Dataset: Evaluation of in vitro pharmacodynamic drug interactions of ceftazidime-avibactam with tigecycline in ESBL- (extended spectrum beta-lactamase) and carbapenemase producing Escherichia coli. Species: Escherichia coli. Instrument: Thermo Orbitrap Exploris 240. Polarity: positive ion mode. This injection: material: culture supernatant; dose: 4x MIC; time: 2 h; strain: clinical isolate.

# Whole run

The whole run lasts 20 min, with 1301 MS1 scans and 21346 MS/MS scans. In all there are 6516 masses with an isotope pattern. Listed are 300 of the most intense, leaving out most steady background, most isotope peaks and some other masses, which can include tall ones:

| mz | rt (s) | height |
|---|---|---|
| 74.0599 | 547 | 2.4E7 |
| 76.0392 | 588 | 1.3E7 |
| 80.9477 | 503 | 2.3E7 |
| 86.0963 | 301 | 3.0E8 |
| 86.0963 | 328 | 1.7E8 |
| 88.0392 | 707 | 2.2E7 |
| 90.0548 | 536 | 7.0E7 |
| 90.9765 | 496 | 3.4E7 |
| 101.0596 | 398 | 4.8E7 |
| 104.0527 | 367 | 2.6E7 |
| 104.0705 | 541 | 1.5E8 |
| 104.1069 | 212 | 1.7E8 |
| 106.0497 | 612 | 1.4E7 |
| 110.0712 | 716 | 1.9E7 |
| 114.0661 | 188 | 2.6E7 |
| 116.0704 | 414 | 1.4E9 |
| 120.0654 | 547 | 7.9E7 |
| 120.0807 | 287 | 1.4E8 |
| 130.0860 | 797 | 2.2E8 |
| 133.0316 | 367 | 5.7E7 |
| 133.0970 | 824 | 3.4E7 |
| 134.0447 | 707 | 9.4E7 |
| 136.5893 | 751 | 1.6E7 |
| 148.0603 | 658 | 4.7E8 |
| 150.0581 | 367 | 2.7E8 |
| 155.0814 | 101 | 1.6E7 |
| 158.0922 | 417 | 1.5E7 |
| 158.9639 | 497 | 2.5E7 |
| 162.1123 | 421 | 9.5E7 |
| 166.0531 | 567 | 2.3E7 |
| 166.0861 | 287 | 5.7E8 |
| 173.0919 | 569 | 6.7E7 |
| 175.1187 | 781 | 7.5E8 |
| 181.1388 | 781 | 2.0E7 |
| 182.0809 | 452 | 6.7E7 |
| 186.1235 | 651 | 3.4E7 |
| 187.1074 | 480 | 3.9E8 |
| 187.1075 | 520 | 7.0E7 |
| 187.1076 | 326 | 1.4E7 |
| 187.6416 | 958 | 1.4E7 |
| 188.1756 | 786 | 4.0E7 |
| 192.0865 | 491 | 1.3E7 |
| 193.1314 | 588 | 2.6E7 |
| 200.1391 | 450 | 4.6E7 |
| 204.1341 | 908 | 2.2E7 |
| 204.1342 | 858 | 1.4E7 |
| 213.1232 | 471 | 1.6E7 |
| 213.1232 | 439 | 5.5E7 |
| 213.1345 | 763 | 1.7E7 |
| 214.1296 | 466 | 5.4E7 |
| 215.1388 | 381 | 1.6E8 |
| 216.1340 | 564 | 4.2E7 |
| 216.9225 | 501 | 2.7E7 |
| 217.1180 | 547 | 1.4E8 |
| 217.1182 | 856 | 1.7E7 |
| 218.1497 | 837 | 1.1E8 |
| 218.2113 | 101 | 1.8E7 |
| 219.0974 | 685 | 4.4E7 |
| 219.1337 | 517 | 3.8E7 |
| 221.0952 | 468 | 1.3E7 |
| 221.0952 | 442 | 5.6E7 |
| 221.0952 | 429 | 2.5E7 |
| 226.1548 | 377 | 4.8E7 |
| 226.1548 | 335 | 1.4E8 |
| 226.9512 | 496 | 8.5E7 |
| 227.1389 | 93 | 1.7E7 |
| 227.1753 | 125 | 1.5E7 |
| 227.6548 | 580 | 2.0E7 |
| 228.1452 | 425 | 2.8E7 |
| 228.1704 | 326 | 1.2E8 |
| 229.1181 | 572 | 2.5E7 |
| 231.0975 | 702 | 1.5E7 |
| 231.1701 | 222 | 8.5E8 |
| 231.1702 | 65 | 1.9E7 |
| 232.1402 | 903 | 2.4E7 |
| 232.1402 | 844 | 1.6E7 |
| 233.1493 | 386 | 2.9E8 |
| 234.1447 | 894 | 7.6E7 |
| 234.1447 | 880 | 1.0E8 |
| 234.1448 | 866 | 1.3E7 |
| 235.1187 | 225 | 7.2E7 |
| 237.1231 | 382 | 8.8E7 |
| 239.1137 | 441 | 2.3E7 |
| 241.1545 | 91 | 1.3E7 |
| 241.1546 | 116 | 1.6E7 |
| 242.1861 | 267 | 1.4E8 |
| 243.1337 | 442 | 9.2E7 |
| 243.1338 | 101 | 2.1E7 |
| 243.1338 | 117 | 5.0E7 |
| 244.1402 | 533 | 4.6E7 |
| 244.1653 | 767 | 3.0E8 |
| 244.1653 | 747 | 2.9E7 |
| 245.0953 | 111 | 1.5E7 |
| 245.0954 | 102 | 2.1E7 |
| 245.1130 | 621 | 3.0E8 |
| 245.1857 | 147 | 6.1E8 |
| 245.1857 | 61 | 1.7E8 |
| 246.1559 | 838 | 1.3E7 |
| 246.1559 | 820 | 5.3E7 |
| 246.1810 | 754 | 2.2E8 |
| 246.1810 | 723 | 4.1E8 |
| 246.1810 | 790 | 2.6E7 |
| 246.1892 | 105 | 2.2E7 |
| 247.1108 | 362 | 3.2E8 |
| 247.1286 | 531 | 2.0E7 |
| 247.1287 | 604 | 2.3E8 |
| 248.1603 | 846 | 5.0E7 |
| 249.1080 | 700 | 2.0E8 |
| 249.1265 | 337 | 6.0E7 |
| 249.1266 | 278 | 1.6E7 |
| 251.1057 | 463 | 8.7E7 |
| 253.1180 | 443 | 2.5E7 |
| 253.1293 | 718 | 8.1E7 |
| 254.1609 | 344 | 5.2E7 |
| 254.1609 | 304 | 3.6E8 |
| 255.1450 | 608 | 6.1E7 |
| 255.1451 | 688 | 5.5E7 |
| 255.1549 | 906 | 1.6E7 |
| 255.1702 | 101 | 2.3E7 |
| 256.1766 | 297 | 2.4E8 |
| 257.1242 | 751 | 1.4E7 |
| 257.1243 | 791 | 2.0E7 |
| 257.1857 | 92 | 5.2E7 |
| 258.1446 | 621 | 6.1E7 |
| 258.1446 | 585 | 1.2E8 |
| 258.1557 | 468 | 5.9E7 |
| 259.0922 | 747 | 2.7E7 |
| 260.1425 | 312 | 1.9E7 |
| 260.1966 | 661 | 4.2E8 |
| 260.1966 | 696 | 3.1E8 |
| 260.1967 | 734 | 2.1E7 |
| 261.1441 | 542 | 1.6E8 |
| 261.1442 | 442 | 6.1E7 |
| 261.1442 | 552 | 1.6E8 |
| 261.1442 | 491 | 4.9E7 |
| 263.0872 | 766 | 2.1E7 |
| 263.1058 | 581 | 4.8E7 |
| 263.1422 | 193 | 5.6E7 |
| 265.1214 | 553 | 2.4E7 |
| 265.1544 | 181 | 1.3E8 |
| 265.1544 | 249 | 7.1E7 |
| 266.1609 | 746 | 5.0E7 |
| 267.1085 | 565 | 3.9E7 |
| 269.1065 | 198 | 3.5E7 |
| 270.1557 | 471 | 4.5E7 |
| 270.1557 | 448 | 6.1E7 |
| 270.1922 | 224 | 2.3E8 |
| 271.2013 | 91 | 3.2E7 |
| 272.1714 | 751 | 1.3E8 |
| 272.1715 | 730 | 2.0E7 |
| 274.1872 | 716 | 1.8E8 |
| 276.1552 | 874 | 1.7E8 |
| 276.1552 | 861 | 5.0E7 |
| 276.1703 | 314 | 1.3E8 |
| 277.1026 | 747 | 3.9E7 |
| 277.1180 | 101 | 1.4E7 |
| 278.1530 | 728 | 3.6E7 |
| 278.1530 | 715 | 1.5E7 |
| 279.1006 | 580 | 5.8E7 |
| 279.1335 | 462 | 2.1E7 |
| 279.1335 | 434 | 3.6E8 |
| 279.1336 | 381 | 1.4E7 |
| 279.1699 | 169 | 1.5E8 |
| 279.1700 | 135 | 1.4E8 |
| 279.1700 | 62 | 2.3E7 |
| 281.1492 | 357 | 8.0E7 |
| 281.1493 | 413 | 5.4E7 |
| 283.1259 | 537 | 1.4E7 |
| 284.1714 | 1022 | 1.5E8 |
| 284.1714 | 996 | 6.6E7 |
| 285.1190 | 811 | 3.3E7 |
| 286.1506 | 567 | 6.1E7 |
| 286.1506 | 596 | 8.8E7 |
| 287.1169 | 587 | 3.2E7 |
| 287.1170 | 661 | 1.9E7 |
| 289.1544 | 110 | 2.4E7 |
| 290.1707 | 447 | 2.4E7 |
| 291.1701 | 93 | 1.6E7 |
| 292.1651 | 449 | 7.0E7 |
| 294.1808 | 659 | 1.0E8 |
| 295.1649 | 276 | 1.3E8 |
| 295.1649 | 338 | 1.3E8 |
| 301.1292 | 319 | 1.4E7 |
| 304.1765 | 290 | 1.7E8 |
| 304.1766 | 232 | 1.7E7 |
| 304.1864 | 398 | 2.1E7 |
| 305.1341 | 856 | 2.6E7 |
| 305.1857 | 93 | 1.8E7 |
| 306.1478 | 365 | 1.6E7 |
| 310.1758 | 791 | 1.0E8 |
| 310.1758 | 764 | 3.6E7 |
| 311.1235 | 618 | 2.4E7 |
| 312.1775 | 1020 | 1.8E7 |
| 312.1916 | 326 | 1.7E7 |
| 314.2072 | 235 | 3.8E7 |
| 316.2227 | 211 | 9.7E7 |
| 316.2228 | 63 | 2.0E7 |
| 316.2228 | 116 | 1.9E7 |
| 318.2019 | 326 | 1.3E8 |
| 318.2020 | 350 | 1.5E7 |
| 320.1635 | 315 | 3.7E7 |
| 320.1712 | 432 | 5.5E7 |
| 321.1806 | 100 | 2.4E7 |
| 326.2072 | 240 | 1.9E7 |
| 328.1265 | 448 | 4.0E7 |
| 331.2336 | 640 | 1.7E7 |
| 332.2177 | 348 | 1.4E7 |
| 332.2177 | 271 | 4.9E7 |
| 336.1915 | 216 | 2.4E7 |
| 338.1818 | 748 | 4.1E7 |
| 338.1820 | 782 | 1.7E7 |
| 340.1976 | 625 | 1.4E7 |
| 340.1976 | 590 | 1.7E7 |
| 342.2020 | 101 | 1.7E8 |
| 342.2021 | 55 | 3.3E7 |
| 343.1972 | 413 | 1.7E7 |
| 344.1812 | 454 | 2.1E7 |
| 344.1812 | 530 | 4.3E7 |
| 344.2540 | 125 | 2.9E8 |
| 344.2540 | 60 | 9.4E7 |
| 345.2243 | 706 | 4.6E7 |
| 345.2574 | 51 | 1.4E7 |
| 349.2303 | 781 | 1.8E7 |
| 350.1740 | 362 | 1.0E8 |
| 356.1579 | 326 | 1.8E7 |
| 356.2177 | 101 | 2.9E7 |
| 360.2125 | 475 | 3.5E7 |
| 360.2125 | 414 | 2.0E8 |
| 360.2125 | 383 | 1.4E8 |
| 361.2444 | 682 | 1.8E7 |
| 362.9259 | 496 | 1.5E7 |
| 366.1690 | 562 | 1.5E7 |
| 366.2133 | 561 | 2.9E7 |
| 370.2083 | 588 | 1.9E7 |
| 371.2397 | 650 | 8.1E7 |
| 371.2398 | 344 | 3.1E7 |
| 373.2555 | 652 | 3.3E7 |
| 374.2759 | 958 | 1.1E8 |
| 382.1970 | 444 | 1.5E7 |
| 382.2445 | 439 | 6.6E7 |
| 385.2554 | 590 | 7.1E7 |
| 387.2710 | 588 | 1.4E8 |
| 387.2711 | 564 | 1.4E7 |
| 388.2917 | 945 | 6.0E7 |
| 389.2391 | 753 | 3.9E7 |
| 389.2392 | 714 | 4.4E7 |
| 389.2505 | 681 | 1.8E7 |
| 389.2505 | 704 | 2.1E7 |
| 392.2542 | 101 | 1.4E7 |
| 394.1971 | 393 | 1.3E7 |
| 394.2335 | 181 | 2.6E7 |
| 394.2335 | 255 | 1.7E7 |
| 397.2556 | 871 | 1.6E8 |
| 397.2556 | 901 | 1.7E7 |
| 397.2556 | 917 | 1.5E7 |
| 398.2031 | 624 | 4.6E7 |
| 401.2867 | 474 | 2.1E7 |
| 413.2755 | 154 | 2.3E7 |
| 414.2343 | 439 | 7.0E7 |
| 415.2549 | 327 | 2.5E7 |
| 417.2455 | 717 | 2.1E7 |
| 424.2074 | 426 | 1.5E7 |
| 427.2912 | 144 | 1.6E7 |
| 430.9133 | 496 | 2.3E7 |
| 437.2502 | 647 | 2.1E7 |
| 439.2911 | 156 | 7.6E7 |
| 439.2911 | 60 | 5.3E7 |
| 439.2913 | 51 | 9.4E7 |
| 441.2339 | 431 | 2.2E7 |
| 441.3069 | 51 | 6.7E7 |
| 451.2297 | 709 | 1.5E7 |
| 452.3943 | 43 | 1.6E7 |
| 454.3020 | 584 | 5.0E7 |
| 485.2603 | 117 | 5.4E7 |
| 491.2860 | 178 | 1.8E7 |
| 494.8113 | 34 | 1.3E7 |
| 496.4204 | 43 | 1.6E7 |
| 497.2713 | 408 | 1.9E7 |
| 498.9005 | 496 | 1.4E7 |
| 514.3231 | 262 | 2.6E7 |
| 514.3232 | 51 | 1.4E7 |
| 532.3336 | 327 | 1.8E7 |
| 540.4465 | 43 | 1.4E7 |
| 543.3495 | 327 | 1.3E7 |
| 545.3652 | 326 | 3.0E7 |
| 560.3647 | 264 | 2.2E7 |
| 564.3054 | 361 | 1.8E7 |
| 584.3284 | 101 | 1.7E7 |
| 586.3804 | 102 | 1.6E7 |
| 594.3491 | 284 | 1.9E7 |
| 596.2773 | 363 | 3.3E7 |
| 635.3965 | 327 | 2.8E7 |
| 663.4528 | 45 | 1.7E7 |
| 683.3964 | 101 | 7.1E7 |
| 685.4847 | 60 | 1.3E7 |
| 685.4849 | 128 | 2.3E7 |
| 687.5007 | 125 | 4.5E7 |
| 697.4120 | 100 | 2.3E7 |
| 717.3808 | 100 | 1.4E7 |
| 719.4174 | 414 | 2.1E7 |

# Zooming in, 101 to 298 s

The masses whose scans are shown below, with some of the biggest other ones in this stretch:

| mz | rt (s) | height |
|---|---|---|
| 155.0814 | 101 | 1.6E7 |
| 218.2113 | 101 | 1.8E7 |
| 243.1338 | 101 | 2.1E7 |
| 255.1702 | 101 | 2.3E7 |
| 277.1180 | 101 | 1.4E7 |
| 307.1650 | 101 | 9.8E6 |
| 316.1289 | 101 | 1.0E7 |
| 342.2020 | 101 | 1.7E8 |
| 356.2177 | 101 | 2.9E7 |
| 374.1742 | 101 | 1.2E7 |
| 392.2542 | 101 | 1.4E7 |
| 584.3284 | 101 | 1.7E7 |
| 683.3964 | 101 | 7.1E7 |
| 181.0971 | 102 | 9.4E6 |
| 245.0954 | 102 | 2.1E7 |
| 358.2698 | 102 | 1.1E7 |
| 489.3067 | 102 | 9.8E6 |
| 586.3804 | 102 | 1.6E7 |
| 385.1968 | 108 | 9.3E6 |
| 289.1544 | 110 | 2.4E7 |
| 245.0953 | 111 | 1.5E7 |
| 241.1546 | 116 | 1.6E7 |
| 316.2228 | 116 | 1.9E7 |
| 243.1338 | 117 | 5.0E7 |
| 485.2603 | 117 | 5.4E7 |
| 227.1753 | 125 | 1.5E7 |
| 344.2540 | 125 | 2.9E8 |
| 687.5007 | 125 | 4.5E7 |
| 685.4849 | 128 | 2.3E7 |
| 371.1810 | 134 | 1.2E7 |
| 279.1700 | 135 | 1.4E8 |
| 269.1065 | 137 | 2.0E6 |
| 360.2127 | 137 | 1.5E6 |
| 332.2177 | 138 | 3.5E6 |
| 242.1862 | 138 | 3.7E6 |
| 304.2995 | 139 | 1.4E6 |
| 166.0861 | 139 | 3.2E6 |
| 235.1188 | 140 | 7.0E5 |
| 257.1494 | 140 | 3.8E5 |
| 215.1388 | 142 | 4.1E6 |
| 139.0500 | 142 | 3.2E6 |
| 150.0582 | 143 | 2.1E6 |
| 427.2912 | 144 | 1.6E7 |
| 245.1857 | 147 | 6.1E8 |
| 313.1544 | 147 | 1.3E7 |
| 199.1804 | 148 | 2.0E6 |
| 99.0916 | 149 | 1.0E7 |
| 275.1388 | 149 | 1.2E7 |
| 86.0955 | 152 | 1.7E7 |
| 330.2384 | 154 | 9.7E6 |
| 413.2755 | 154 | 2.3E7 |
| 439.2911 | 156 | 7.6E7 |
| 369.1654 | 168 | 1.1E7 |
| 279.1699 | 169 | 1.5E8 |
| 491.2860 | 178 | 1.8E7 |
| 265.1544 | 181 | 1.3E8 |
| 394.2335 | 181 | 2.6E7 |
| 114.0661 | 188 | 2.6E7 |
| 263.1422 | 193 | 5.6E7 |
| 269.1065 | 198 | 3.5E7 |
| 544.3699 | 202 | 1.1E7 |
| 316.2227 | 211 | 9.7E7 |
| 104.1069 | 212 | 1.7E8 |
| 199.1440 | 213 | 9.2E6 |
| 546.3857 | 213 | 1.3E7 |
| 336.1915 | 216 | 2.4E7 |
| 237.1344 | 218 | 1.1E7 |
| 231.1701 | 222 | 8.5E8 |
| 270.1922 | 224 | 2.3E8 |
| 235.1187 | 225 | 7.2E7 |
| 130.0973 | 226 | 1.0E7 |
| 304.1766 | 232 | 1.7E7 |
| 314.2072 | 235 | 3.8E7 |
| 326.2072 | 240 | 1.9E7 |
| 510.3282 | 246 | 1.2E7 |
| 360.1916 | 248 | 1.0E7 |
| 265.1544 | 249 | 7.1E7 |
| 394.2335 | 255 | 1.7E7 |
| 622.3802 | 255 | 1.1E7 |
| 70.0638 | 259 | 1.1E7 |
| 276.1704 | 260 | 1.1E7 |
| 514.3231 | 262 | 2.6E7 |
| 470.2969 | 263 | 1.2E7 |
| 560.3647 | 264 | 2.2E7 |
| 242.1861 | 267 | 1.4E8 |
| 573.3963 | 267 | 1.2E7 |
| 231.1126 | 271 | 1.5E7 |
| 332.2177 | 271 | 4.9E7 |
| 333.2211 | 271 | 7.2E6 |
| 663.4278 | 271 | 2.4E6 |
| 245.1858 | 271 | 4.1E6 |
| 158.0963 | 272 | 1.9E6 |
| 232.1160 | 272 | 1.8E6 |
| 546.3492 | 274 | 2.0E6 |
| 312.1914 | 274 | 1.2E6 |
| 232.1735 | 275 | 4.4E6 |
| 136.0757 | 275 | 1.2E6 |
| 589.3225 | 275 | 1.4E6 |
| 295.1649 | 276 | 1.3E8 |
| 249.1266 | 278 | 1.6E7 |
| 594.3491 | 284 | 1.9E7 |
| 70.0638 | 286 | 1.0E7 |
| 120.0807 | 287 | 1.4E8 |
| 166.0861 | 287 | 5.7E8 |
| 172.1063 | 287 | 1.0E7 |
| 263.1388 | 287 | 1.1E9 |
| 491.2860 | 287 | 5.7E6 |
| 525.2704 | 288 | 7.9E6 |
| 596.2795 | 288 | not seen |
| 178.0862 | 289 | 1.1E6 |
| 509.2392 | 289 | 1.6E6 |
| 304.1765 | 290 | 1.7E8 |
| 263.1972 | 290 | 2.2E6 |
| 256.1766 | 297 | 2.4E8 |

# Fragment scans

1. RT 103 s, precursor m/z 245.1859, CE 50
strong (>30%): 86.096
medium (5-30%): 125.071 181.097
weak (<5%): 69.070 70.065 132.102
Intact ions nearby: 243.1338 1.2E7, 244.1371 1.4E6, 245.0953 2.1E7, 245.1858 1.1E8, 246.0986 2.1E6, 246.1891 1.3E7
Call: Tentatively H-Leu-Ile-OH, CCC(C)C(NC(=O)C(N)CC(C)C)C(=O)O or a related isomer (C12H24N2O3, [M+H]+). Likely class: Carboxylic acids and derivatives.
Fragment ions: 69.070: C5H9+; 86.096: C5H12N+; 125.071: C6H9N2O+

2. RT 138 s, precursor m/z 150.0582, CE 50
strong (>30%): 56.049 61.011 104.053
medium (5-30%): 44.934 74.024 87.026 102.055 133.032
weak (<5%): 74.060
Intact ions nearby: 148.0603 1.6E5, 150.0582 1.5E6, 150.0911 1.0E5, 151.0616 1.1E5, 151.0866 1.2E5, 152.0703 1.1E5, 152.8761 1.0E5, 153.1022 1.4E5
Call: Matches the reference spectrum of Methionine. Formula C5H11NO2S, ion [M+H]+, structure CSCCC(N)C(=O)O. Compound class: Carboxylic acids and derivatives.
Fragment ions: 56.049: C3H6N+ (loss of C2H6O2S); 61.011: C2H5S+ (loss of C3H7NO2); 74.024: C2H4NO2+ (loss of C3H8S); 74.060: C3H8NO+ (loss of C2H4OS); 87.026: C4H7S+ (loss of CH5NO2); 102.055: C4H8NO2+ (loss of CH4S); 104.053: C4H10NS+ (loss of CH2O2); 133.032: C5H9O2S+ (loss of NH3)

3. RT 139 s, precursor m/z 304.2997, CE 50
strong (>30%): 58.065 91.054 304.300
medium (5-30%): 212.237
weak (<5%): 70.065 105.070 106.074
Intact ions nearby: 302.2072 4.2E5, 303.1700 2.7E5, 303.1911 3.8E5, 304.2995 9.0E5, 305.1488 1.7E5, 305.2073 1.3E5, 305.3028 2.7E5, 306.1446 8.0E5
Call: The ion is C21H38N+. Likely class: Benzene and substituted derivatives.
Fragment ions: 58.065: C3H8N+; 91.054: C7H7+; 212.237: C14H30N+ (loss of C7H8); 304.300: precursor

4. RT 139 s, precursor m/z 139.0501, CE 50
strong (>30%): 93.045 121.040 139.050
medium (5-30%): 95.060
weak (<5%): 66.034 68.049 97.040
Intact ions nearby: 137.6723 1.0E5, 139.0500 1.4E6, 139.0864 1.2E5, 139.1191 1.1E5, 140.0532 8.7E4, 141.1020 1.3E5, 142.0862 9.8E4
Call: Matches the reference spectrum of Urocanic acid. Formula C6H6N2O2, ion [M+H]+, structure [nH]1cncc1C=CC(=O)O. Class: Organoheterocyclic compounds > Azoles.
Fragment ions: 66.034: C4H4N+ (loss of C2H3NO2); 68.049: C4H6N+ (loss of C2HNO2); 93.045: C5H5N2+ (loss of CH2O2); 95.060: C5H7N2+ (loss of CO2); 97.040: C4H5N2O+ (loss of C2H2O); 121.040: C6H5N2O+ (loss of H2O); 139.050: precursor

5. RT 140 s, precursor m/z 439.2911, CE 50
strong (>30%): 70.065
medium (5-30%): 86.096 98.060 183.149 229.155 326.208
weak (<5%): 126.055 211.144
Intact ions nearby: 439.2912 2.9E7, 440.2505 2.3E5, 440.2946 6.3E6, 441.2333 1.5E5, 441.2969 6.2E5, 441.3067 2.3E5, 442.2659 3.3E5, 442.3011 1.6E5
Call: Ion C22H39N4O5+, likely [M+H]+ of C22H38N4O5; structure open. Likely class: Polypeptides.
Possible structures for C22H38N4O5 [M+H]+ (probability): CC(C)CC(N)C(=O)N1CCCC1C(=O)N1CCCC1C(=O)NC(CC(C)C)C(=O)O: 4%; CCC(C)C(NC(=O)C1CCCN1C(=O)C1CCCN1C(=O)C(N)CC(C)C)C(=O)O (in silico): 4%; CCC(C)C(N)C(=O)N1CCCC1C(=O)N1CCCC1C(=O)NC(C(=O)O)C(C)CC (in silico): 3%; CCC(C)C(N)C(=O)N1CCCC1C(=O)N1CCCC1C(=O)NC(CC(C)C)C(=O)O (in silico): 3%; not listed: 86%
Fragment ions: 70.065: C4H8N+; 86.096: C5H12N+; 98.060: C5H8NO+; 183.149: C10H19N2O+; 229.155: C11H21N2O3+; 326.208: C16H28N3O4+

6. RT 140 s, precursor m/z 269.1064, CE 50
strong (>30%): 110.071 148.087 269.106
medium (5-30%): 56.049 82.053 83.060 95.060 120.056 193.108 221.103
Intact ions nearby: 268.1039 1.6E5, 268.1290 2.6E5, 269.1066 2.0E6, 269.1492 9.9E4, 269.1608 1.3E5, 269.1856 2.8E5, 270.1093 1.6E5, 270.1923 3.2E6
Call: Ion C11H17N4O2S+, likely [M+H]+ of C11H16N4O2S; structure open.
Possible structures for C11H16N4O2S [M+H]+ (probability): CSCCC1NC(=O)C(Cc2cnc[nH]2)NC1=O (in silico): 17%; not listed: 83%
Fragment ions: 56.049: C3H6N+; 83.060: C4H7N2+; 95.060: C5H7N2+; 110.071: C5H8N3+; 120.056: C6H6N3+; 148.087: C8H10N3+; 193.108: C9H13N4O+ (loss of C2H4OS); 221.103: C10H13N4O2+ (loss of CH4S); 269.106: precursor

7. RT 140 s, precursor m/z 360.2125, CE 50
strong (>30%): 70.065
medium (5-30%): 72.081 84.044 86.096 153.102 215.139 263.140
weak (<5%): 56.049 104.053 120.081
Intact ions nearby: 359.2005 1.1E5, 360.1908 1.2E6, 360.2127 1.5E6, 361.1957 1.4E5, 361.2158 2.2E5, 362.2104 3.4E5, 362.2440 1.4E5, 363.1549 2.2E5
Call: Ion C16H30N3O6+, likely [M+H]+ of C16H29N3O6; structure open.
Fragment ions: 70.065: C4H8N+; 72.081: C4H10N+; 84.044: C4H6NO+; 86.096: C5H12N+; 153.102: C8H13N2O+; 215.139: C10H19N2O3+; 263.140: C14H19N2O3+

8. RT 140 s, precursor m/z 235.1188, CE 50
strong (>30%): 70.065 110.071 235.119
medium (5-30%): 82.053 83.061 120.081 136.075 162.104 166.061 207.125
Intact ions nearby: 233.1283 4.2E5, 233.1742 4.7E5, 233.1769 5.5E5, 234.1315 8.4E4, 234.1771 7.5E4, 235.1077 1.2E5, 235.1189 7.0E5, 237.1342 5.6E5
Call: Neutral formula C11H14N4O2 ([M+H]+); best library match Cyclo(his-pro), SMILES [nH]1cncc1CC1NC(=O)C2CCCN2C1=O. A positional isomer or stereoisomer could give the same spectrum. Class: Carboxylic acids and derivatives.
Fragment ions: 70.065: C4H8N+; 83.061: C4H7N2+; 110.071: C5H8N3+; 166.061: C7H8N3O2+ (loss of C4H7N); 235.119: precursor

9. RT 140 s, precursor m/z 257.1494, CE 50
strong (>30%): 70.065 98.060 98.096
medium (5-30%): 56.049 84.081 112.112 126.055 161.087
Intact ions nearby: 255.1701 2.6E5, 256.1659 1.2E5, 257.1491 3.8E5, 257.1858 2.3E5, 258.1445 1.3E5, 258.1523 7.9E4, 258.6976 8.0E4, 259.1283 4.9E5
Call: The ion is C12H21N2O4+. Likely class: Carboxylic acids and derivatives.
Possible structures for C12H20N2O4 [M+H]+ (probability): CCC(C)C(NC(=O)C1CCCN1C=O)C(=O)O (in silico): 6%; CC(C)CC(NC(=O)C1CCCN1C=O)C(=O)O (in silico): 4%; not listed: 90%
Fragment ions: 56.049: C3H6N+; 70.065: C4H8N+; 84.081: C5H10N+; 98.060: C5H8NO+; 98.096: C6H12N+; 112.112: C7H14N+; 126.055: C6H8NO2+

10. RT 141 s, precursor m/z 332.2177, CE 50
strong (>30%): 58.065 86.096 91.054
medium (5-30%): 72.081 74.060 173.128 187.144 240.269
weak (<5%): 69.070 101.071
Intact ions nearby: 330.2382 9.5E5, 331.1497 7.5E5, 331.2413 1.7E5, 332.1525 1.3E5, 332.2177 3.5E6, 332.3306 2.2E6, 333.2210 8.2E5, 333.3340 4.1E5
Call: Ion C15H30N3O5+, likely [M+H]+ of C15H29N3O5; structure open.
Possible structures for C15H29N3O5 [M+H]+ (probability): Ile-Thr-Val, CCC(C)C(N)C(=O)NC(C(=O)NC(C(=O)O)C(C)C)C(C)O: 50%; Leu-Thr-Val, CC(C)CC(N)C(=O)NC(C(=O)NC(C(=O)O)C(C)C)C(C)O: 8%; not listed: 42%
Fragment ions: 58.065: C3H8N+; 69.070: C5H9+; 72.081: C4H10N+; 74.060: C3H8NO+; 86.096: C5H12N+; 91.054: C7H7+; 101.071: C4H9N2O+; 173.128: C8H17N2O2+; 187.144: C9H19N2O2+

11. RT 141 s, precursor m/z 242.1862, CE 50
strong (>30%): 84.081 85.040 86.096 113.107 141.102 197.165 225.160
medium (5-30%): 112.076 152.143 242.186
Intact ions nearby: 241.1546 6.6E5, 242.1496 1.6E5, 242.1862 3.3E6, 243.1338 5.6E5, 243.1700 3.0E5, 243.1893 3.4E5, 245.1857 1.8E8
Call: Ion C12H24N3O2+, likely [M+H]+ of C12H23N3O2; structure open.
Possible structures for C12H23N3O2 [M+H]+ (probability): 3-(4-aminobutyl)-6-(2-methylpropyl)piperazine-2,5-dione, CC(C)CC1NC(=O)C(CCCCN)NC1=O: 34%; 3-(4-aminobutyl)-6-[(2S)-butan-2-yl]piperazine-2,5-dione, CCC(C)C1NC(=O)C(CCCCN)NC1=O (in silico): 12%; not listed: 54%
Fragment ions: 84.081: C5H10N+; 85.040: C3H5N2O+; 86.096: C5H12N+; 112.076: C6H10NO+; 113.107: C6H13N2+; 141.102: C7H13N2O+; 152.143: C10H18N+ (loss of C2H6N2O2); 197.165: C11H21N2O+ (loss of CH3NO); 225.160: C12H21N2O2+ (loss of NH3); 242.186: precursor

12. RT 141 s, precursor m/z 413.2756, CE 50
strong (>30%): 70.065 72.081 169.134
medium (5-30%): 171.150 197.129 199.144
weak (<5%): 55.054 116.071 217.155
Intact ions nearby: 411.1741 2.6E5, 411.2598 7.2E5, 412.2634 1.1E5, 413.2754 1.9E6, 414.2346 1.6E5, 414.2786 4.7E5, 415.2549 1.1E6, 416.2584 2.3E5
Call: Ion C20H37N4O5+, likely [M+H]+ of C20H36N4O5; structure open. Likely class: Polypeptides.
Possible structures for C20H36N4O5 [M+H]+ (probability): CC(C)C(NC(=O)C(NC(=O)C(NC(=O)C1CCCN1)C(C)C)C(C)C)C(=O)O (in silico): 20%; not listed: 80%
Fragment ions: 70.065: C4H8N+; 72.081: C4H10N+; 169.134: C9H17N2O+; 171.150: C9H19N2O+; 197.129: C10H17N2O2+; 199.144: C10H19N2O2+

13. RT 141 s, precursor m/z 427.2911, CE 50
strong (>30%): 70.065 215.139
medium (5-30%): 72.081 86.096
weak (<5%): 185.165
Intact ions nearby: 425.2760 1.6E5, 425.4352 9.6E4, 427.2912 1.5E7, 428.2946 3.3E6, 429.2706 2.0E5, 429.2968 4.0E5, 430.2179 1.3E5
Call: Ion C21H39N4O5+, likely [M+H]+ of C21H38N4O5; structure open. Likely class: Polypeptides.
Possible structures for C21H38N4O5 [M+H]+ (probability): CC(C)CC(NC(=O)C(N)C(C)C)C(=O)N1CCCC1C(=O)NC(C(=O)O)C(C)C: 15%; CCC(C)C(NC(=O)C(N)C(C)C)C(=O)N1CCCC1C(=O)NC(C(=O)O)C(C)C (in silico): 7%; not listed: 78%
Fragment ions: 70.065: C4H8N+; 72.081: C4H10N+; 86.096: C5H12N+; 185.165: C10H21N2O+; 215.139: C10H19N2O3+

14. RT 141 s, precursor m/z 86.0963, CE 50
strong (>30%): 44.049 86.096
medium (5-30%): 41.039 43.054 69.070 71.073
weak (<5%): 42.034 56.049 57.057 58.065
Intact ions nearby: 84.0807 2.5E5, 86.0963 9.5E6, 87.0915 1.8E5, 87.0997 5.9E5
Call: The ion is C5H12N+. Possibly formed in the source.
Fragment ions: 41.039: C3H5+ (loss of C2H7N); 42.034: C2H4N+ (loss of C3H8); 43.054: C3H7+ (loss of C2H5N); 44.049: C2H6N+ (loss of C3H6); 69.070: C5H9+ (loss of NH3); 86.096: precursor

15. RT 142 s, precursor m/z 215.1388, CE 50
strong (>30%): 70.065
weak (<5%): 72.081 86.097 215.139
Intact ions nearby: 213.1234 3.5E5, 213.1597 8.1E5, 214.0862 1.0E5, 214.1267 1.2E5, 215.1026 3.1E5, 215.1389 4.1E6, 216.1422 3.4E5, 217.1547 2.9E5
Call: C10H18N2O3, [M+H]+: H-Pro-Val-OH or an isomer (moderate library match). CC(C)C(NC(=O)C1CCCN1)C(=O)O. Belongs to Organic acids and derivatives > Carboxylic acids and derivatives.
Fragment ions: 70.065: C4H8N+; 72.081: C4H10N+; 86.097: C5H12N+; 215.139: precursor

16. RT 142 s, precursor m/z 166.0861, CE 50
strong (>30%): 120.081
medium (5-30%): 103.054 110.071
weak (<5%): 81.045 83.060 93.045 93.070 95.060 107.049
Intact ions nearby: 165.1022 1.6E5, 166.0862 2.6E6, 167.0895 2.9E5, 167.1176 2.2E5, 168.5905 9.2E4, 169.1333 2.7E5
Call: The ion is C9H12NO2+. Likely class: Carboxylic acids and derivatives. Possibly formed in the source.
Fragment ions: 103.054: C8H7+ (loss of CH5NO2); 120.081: C8H10N+ (loss of CH2O2)

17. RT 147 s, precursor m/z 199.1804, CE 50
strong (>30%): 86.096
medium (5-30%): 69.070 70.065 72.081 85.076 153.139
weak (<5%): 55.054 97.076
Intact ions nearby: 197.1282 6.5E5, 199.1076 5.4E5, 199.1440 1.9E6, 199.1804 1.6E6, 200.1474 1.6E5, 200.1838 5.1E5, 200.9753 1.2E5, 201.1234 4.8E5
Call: Small ions: 153.139 C9H17N2+, 86.096 C5H12N+, 85.076 C4H9N2+, 72.081 C4H10N+, 70.065 C4H8N+, 69.070 C5H9+. Commonly read as 86.096 (leucine or isoleucine immonium), though other structures fit. The spectrum may be mixed.

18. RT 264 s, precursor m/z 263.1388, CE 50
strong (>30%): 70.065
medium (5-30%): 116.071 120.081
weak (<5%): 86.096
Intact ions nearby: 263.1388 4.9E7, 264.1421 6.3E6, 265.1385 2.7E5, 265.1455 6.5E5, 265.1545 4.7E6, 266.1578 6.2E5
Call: Tentatively Prolylyphenylalanine, O=C(O)C(Cc1ccccc1)NC(=O)C1CCCN1 or a related isomer (C14H18N2O3, [M+H]+). Likely class: Carboxylic acids and derivatives.
Fragment ions: 70.065: C4H8N+; 86.096: C5H12N+; 116.071: C5H10NO2+; 120.081: C8H10N+

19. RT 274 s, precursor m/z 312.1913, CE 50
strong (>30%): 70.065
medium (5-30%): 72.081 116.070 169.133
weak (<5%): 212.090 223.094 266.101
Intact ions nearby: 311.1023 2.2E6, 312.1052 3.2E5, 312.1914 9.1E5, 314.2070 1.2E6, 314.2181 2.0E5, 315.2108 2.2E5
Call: Tentatively Pro-Val-Pro, CC(C)C(NC(=O)C1CCCN1)C(=O)N1CCCC1C(=O)O or a related isomer (C15H25N3O4, [M+H]+). Likely class: Carboxylic acids and derivatives.
Fragment ions: 70.065: C4H8N+; 72.081: C4H10N+; 116.070: C5H10NO2+; 169.133: C9H17N2O+

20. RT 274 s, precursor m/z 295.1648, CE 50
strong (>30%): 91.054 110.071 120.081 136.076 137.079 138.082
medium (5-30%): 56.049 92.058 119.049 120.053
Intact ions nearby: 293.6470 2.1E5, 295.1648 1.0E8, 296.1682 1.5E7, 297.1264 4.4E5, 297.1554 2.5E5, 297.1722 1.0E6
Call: Tentatively H-Tyr-Leu-OH, CC(C)CC(NC(=O)C(N)Cc1ccc(O)cc1)C(=O)O or a related isomer (C15H22N2O4, [M+H]+). Likely class: Carboxylic acids and derivatives.
Possible structures for C15H22N2O4 [M+H]+ (probability): H-Tyr-Leu-OH, CC(C)CC(NC(=O)C(N)Cc1ccc(O)cc1)C(=O)O: 14%; H-Leu-Tyr-OH, CC(C)CC(N)C(=O)NC(Cc1ccc(O)cc1)C(=O)O: 4%; H-Tyr-Ile-OH, CCC(C)C(NC(=O)C(N)Cc1ccc(O)cc1)C(=O)O: 3%; not listed: 79%
Fragment ions: 56.049: C3H6N+; 91.054: C7H7+; 119.049: C8H7O+; 120.081: C8H10N+; 136.076: C8H10NO+

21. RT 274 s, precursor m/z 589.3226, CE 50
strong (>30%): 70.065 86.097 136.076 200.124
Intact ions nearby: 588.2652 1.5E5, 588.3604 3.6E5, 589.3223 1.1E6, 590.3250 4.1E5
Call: Elutes with scan 20, and the two masses fit one molecule, C15H22N2O4, as [M+H]+ there and [2M+H]+ here. [2M+H]+ of C15H22N2O4; probably H-Tyr-Leu-OH, CC(C)CC(NC(=O)C(N)Cc1ccc(O)cc1)C(=O)O or a near isomer. Likely class: Carboxylic acids and derivatives. This ion alone may not settle the call.
Fragment ions: 70.065: C4H8N+; 86.097: C5H12N+; 136.076: C8H10NO+

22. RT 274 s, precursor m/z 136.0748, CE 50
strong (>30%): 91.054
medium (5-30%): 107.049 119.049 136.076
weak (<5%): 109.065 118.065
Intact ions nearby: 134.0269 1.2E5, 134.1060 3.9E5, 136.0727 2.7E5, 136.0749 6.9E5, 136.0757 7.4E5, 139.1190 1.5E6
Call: Appears at about the same time as scan 21, which has this ion among its fragments, so it may be a piece broken off in the ion source. From this scan alone: Precursor loses CH3NO to 91.054. Small ions: 107.049 C7H7O+, 91.054 C7H7+. Commonly read as 91.054 (benzyl or tropylium), though other structures fit. The spectrum may be mixed.

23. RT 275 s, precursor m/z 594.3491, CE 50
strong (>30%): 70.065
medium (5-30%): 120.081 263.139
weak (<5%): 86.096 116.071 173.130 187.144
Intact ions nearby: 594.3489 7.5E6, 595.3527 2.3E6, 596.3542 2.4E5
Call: Best ion formula, uncertain: C29H48N5O8+.
Fragment ions: 70.065: C4H8N+; 86.096: C5H12N+; 120.081: C8H10N+; 263.139: C14H19N2O3+

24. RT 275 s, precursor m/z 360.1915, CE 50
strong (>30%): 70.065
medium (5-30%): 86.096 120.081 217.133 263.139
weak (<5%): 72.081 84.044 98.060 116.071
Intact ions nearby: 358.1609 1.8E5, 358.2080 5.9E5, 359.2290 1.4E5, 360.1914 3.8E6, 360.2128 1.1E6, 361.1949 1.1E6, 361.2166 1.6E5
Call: [M+H]+ of C19H25N3O4; probably Pro-Pro-Phe, O=C(O)C(Cc1ccccc1)NC(=O)C1CCCN1C(=O)C1CCCN1 or a near isomer. Likely class: Polypeptides.
Fragment ions: 70.065: C4H8N+; 86.096: C5H12N+; 116.071: C5H10NO2+; 120.081: C8H10N+; 217.133: C13H17N2O+; 263.139: C14H19N2O3+ (loss of C5H7NO)

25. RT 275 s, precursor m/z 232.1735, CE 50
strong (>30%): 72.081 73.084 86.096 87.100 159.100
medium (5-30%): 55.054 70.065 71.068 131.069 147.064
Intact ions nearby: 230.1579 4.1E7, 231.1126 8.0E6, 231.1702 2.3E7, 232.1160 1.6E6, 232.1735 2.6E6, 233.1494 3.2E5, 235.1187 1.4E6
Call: Tentatively ValylIsoleucine, CCC(C)C(NC(=O)C(N)C(C)C)C(=O)O or a related isomer (C11H22N2O3, [M+H]+). What was isolated is the M+1 isotope of that ion.

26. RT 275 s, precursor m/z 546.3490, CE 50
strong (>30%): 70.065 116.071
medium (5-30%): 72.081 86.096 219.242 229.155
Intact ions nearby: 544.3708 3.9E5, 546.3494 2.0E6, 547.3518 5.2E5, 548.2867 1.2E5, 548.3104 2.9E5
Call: Small ions: 116.071 C5H10NO2+, 86.096 C5H12N+, 72.081 C4H10N+, 70.065 C4H8N+. Commonly read as 86.096 (leucine or isoleucine immonium), 70.065 (proline immonium), though other structures fit.

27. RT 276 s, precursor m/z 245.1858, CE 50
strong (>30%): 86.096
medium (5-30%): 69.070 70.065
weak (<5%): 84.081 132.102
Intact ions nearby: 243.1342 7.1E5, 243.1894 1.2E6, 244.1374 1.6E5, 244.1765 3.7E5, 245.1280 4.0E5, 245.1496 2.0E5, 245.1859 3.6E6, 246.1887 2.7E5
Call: Tentatively H-Leu-Ile-OH, CCC(C)C(NC(=O)C(N)CC(C)C)C(=O)O or a related isomer (C12H24N2O3, [M+H]+).
Fragment ions: 69.070: C5H9+; 70.065: C4H8N+; 86.096: C5H12N+

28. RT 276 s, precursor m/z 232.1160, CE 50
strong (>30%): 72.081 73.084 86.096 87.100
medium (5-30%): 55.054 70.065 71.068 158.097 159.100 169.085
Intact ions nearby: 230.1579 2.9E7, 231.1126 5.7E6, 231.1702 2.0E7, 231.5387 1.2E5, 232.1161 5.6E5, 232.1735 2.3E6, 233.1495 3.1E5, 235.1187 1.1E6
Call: The ion is C13H15N2O2+. What was isolated is the M+1 isotope of that ion. The spectrum may be mixed.

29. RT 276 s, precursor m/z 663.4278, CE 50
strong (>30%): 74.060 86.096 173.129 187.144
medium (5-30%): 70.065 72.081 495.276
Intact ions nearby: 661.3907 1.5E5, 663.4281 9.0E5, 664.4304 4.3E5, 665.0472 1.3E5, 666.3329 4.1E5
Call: Ion C30H59N6O10+, likely [2M+H]+ of C15H29N3O5; structure open. This ion alone may not settle the call.
Fragment ions: 70.065: C4H8N+; 72.081: C4H10N+; 74.060: C3H8NO+; 86.096: C5H12N+; 173.129: C8H17N2O2+; 187.144: C9H19N2O2+; 495.276: C19H39N6O9+

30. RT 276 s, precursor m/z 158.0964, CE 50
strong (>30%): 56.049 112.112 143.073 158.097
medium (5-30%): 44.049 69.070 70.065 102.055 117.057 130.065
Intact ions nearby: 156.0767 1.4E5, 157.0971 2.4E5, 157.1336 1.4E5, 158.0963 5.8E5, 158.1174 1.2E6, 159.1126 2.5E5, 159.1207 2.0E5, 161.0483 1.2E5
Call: Ion C11H12N+, likely [M+H]+ of C11H11N; structure open. The spectrum may be mixed.
Fragment ions: 44.049: C2H6N+; 56.049: C3H6N+; 69.070: C5H9+ (loss of C6H3N); 70.065: C4H8N+ (loss of C7H4); 130.065: C9H8N+ (loss of C2H4); 143.073: C10H9N+•; 158.097: precursor

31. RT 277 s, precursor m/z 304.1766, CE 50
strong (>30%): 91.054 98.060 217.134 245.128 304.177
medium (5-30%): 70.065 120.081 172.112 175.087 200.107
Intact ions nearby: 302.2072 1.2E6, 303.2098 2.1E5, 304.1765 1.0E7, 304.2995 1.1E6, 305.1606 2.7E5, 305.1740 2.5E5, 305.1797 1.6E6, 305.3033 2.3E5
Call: [M+H]+ of C15H21N5O2; probably N=C(N)NCCCC1NC(=O)C(Cc2ccccc2)NC1=O or a near isomer. Likely class: Carboxylic acids and derivatives.
Fragment ions: 70.065: C4H8N+; 91.054: C7H7+; 98.060: C5H8NO+; 120.081: C8H10N+; 172.112: C12H14N+; 175.087: C10H11N2O+; 200.107: C13H14NO+; 217.134: C13H17N2O+ (loss of C2H5N3O); 245.128: C14H17N2O2+ (loss of CH5N3); 304.177: precursor

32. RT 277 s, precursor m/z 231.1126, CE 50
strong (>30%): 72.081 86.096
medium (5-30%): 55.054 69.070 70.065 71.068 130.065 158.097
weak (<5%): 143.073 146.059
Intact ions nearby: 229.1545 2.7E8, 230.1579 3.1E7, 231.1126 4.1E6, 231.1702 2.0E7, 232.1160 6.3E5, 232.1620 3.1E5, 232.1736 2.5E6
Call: Likely Tetrahydroharman-3-carboxylic acid, CC1NC(C(=O)O)Cc2c1[nH]c1ccccc21 (C13H14N2O2, [M+H]+). The spectrum may be mixed.
Possible structures for C13H14N2O2 [M+H]+ (probability): Tetrahydroharman-3-carboxylic acid, CC1NC(C(=O)O)Cc2c1[nH]c1ccccc21: 83%; not listed: 17%
Fragment ions: 55.054: C4H7+; 69.070: C5H9+; 70.065: C4H8N+; 72.081: C4H10N+; 130.065: C9H8N+ indolylmethyl (quinolinium); 158.097: C11H12N+ (loss of C2H3NO2)

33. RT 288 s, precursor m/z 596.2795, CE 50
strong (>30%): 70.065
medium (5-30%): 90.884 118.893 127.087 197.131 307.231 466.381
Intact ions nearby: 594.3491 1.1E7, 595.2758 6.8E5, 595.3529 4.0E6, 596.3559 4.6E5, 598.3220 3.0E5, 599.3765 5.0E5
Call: Small ions: 127.087 C6H11N2O+, 70.065 C4H8N+. Commonly read as 70.065 (proline immonium), though other structures fit.

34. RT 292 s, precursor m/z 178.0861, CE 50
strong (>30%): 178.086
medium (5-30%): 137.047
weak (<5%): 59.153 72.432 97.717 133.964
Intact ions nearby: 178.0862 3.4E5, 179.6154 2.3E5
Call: The ion is C10H12NO2+. This scan alone may not settle the call.

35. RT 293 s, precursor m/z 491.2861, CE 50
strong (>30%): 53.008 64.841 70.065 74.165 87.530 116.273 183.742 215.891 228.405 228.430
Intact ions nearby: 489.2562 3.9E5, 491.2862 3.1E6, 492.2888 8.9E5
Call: The ion is C25H39N4O6+. This scan alone may not settle the call. Some main peaks are unassigned, so the spectrum may be mixed.

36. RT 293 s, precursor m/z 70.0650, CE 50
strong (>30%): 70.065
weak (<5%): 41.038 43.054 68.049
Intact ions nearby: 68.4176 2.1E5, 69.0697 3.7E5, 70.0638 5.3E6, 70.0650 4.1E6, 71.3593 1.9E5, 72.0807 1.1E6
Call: The ion is C4H8N+.
Fragment ions: 41.038: C3H5+ (loss of CH3N); 43.054: C3H7+ (loss of HCN); 70.065: precursor

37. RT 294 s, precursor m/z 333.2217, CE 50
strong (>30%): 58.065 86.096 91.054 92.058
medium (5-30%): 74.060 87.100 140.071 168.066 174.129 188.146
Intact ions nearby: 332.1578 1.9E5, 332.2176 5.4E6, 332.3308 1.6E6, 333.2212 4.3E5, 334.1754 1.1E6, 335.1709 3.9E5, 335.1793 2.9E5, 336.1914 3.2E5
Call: Ion C15H30N3O5+, likely [M+H]+ of C15H29N3O5; structure open. What was isolated is the M+1 isotope of that ion.

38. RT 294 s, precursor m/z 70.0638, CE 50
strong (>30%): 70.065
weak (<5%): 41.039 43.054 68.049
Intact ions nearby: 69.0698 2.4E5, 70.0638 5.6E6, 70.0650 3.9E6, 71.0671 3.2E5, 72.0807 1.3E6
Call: Best ion formula, uncertain: C4H8N+.
Fragment ions: 41.039: C3H5+ (loss of CH3N); 43.054: C3H7+ (loss of HCN); 70.065: precursor

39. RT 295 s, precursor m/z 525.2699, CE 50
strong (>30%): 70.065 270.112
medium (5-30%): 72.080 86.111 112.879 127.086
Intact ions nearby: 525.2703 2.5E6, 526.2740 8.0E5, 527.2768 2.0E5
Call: This mass peaks at the same time as that of scan 18, and together they fit one molecule, C14H18N2O3, as [M+H]+ there and [2M+H]+ here. The ion is then C28H37N4O6+.
Fragment ions: 70.065: C4H8N+; 72.080: C4H10N+; 127.086: C6H11N2O+; 270.112: C16H16NO3+

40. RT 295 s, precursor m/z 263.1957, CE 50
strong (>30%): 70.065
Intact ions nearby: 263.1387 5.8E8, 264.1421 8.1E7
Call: Best ion formula, uncertain: C12H27N2O4+. This ion alone may not settle the call. The spectrum may be mixed.
Fragment ions: 70.065: C4H8N+

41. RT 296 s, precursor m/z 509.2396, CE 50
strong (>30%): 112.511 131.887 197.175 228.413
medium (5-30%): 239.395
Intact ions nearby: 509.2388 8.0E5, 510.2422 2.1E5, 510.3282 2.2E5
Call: Best ion formula, uncertain: C27H33N4O6+. This ion alone may not settle the call. Some main peaks are unassigned, so the spectrum may be mixed.

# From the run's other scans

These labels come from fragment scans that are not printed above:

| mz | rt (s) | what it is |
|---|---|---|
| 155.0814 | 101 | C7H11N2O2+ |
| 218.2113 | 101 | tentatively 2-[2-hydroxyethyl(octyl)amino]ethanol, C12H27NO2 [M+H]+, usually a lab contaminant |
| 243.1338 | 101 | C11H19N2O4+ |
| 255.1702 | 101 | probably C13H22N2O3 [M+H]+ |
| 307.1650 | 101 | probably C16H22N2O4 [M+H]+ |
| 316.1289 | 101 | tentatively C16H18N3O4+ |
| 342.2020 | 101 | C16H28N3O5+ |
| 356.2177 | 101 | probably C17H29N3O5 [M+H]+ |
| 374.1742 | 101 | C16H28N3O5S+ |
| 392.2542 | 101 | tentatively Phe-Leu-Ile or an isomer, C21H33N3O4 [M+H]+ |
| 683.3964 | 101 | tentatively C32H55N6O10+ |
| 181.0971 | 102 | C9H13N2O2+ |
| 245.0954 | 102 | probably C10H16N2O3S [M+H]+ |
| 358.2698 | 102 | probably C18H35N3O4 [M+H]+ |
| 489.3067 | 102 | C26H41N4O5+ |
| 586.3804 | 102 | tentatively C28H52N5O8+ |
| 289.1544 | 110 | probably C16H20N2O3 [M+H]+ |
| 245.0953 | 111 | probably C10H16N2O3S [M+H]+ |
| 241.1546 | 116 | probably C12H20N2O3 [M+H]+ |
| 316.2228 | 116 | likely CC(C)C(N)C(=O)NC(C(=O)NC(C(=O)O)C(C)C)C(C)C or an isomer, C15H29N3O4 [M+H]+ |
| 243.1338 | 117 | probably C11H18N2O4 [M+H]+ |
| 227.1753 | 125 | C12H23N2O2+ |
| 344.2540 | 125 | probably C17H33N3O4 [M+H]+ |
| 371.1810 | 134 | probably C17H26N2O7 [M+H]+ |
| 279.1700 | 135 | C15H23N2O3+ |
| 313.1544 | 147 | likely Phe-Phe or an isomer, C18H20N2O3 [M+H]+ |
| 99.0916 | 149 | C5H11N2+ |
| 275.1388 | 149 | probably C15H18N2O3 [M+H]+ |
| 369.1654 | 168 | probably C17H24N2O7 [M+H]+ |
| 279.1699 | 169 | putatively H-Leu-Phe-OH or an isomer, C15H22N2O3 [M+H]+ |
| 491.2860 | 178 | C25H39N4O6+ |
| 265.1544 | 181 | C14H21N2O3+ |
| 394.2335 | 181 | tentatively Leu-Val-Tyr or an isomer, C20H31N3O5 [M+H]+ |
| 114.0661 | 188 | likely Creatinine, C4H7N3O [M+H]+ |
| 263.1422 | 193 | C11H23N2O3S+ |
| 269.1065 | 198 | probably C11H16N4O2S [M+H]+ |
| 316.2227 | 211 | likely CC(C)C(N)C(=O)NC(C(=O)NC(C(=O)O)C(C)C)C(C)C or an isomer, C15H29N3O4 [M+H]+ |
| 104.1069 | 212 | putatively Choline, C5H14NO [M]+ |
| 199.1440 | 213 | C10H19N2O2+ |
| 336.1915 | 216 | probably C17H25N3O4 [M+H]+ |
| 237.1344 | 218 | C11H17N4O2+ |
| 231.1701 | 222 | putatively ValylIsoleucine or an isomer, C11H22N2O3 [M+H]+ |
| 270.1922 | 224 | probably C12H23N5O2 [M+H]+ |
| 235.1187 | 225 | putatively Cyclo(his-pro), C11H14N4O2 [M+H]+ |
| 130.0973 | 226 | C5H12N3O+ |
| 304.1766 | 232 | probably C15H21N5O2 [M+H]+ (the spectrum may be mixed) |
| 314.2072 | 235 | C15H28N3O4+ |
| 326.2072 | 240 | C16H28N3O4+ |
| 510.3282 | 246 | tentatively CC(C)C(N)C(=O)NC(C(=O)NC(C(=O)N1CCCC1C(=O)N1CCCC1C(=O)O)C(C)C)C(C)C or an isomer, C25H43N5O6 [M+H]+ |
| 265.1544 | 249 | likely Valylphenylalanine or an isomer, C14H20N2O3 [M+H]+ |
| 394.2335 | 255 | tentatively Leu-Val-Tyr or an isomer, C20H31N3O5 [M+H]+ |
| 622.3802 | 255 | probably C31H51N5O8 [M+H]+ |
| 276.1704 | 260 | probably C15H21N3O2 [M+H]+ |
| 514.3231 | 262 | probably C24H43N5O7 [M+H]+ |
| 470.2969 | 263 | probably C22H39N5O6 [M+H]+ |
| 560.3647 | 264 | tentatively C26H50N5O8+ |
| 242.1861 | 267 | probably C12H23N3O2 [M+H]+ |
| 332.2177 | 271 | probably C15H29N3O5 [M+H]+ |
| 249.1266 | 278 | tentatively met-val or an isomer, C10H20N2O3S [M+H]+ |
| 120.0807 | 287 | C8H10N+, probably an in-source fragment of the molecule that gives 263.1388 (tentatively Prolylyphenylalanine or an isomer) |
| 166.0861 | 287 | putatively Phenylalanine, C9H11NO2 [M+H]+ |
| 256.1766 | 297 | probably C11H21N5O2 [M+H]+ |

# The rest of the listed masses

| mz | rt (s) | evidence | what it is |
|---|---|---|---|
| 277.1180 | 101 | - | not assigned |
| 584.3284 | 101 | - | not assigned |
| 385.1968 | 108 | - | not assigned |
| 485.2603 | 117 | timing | probably [2M+H]+ of the molecule that gives 243.1338 (C11H18N2O4) |
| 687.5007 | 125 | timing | probably [2M+H]+ of the molecule that gives 344.2540 (C17H33N3O4) |
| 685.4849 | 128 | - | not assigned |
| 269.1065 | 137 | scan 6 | probably C11H16N4O2S [M+H]+ |
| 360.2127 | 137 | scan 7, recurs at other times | probably C16H29N3O6 [M+H]+ (perhaps background, or a peak's tail) |
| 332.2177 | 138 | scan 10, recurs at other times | probably C15H29N3O5 [M+H]+ (perhaps background, or a peak's tail) |
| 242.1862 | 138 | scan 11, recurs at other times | probably C12H23N3O2 [M+H]+ (perhaps background, or a peak's tail) |
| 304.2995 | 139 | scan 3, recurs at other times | C21H38N+ (perhaps background, or a peak's tail) |
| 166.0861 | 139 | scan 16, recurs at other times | C9H12NO2+ (perhaps background, or a peak's tail) |
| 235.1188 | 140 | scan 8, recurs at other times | putatively Cyclo(his-pro), C11H14N4O2 [M+H]+ (perhaps background, or a peak's tail) |
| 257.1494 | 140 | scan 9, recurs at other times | C12H21N2O4+ (perhaps background, or a peak's tail) |
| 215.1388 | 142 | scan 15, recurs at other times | tentatively H-Pro-Val-OH or an isomer, C10H18N2O3 [M+H]+ (perhaps background, or a peak's tail) |
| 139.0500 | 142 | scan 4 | putatively Urocanic acid, C6H6N2O2 [M+H]+ |
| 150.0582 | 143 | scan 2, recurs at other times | putatively Methionine, C5H11NO2S [M+H]+ (perhaps background, or a peak's tail) |
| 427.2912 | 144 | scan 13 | probably C21H38N4O5 [M+H]+ |
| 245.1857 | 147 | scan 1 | tentatively H-Leu-Ile-OH or an isomer, C12H24N2O3 [M+H]+ |
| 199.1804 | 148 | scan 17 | not assigned |
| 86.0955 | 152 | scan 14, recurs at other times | C5H12N+ (perhaps background, or a peak's tail) |
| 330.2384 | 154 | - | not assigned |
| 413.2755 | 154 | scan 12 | probably C20H36N4O5 [M+H]+ |
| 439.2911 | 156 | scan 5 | probably C22H38N4O5 [M+H]+ |
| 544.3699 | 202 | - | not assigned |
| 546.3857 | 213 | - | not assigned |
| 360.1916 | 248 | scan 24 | likely Pro-Pro-Phe or an isomer, C19H25N3O4 [M+H]+ |
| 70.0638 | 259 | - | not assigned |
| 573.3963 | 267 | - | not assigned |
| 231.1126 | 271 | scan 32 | likely Tetrahydroharman-3-carboxylic acid, C13H14N2O2 [M+H]+ (the spectrum may be mixed) |
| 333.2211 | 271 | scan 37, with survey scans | probably an isotope peak of 332.2177 |
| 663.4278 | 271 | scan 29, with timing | probably [2M+H]+ of the molecule that gives 332.2177 (C15H29N3O5) |
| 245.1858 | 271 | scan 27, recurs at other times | tentatively H-Leu-Ile-OH or an isomer, C12H24N2O3 [M+H]+ (perhaps background, or a peak's tail) |
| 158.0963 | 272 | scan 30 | probably C11H11N [M+H]+ (the spectrum may be mixed) |
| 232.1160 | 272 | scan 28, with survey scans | probably an isotope peak of 231.1126 |
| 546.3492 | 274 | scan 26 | not assigned |
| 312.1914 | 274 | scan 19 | tentatively Pro-Val-Pro or an isomer, C15H25N3O4 [M+H]+ |
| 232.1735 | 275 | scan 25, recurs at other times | perhaps an isotope peak of C11H23N2O3+ (perhaps background, or a peak's tail) |
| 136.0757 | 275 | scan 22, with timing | probably an in-source fragment of the molecule that gives 589.3225 (likely H-Tyr-Leu-OH or an isomer) |
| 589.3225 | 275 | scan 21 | likely H-Tyr-Leu-OH or an isomer, C15H22N2O4 [2M+H]+ |
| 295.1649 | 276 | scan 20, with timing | probably [M+H]+ of the molecule that gives 589.3225 (likely H-Tyr-Leu-OH or an isomer) |
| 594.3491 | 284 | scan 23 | tentatively C29H48N5O8+ |
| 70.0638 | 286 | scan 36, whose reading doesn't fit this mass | not assigned |
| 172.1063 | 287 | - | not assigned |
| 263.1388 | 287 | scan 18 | tentatively Prolylyphenylalanine or an isomer, C14H18N2O3 [M+H]+ |
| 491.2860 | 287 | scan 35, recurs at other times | probably C25H39N4O6+ (the spectrum may be mixed) (perhaps background, or a peak's tail) |
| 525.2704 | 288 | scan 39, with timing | probably [2M+H]+ of the molecule that gives 263.1388 (tentatively Prolylyphenylalanine or an isomer) |
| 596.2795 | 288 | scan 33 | not assigned |
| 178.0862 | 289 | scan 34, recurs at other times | probably C10H12NO2+ (perhaps background, or a peak's tail) |
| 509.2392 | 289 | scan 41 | tentatively C27H33N4O6+ (the spectrum may be mixed) |
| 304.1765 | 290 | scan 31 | likely N=C(N)NCCCC1NC(=O)C(Cc2ccccc2)NC1=O or an isomer, C15H21N5O2 [M+H]+ |
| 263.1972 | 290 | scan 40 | tentatively C12H27N2O4+ (the spectrum may be mixed) |

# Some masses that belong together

- At 117 s, 2 masses probably come from one molecule, C11H18N2O4: 243.1338 [M+H]+ and 485.2603 [2M+H]+.
- At 125 s, 2 masses probably come from one molecule, C17H33N3O4: 344.2540 [M+H]+ and 687.5007 [2M+H]+.
- At 271 s, 2 masses probably come from one molecule, C15H29N3O5: 332.2177 [M+H]+ and 663.4278 [2M+H]+.
- At 275 s, 3 masses probably come from one molecule, likely H-Tyr-Leu-OH or an isomer (C15H22N2O4): 589.3225 [2M+H]+, 295.1649 [M+H]+ and 136.0757 fragment.
- At 287 s, 3 masses probably come from one molecule, tentatively Prolylyphenylalanine or an isomer (C14H18N2O3): 263.1388 [M+H]+, 525.2704 [2M+H]+ and 120.0807 fragment.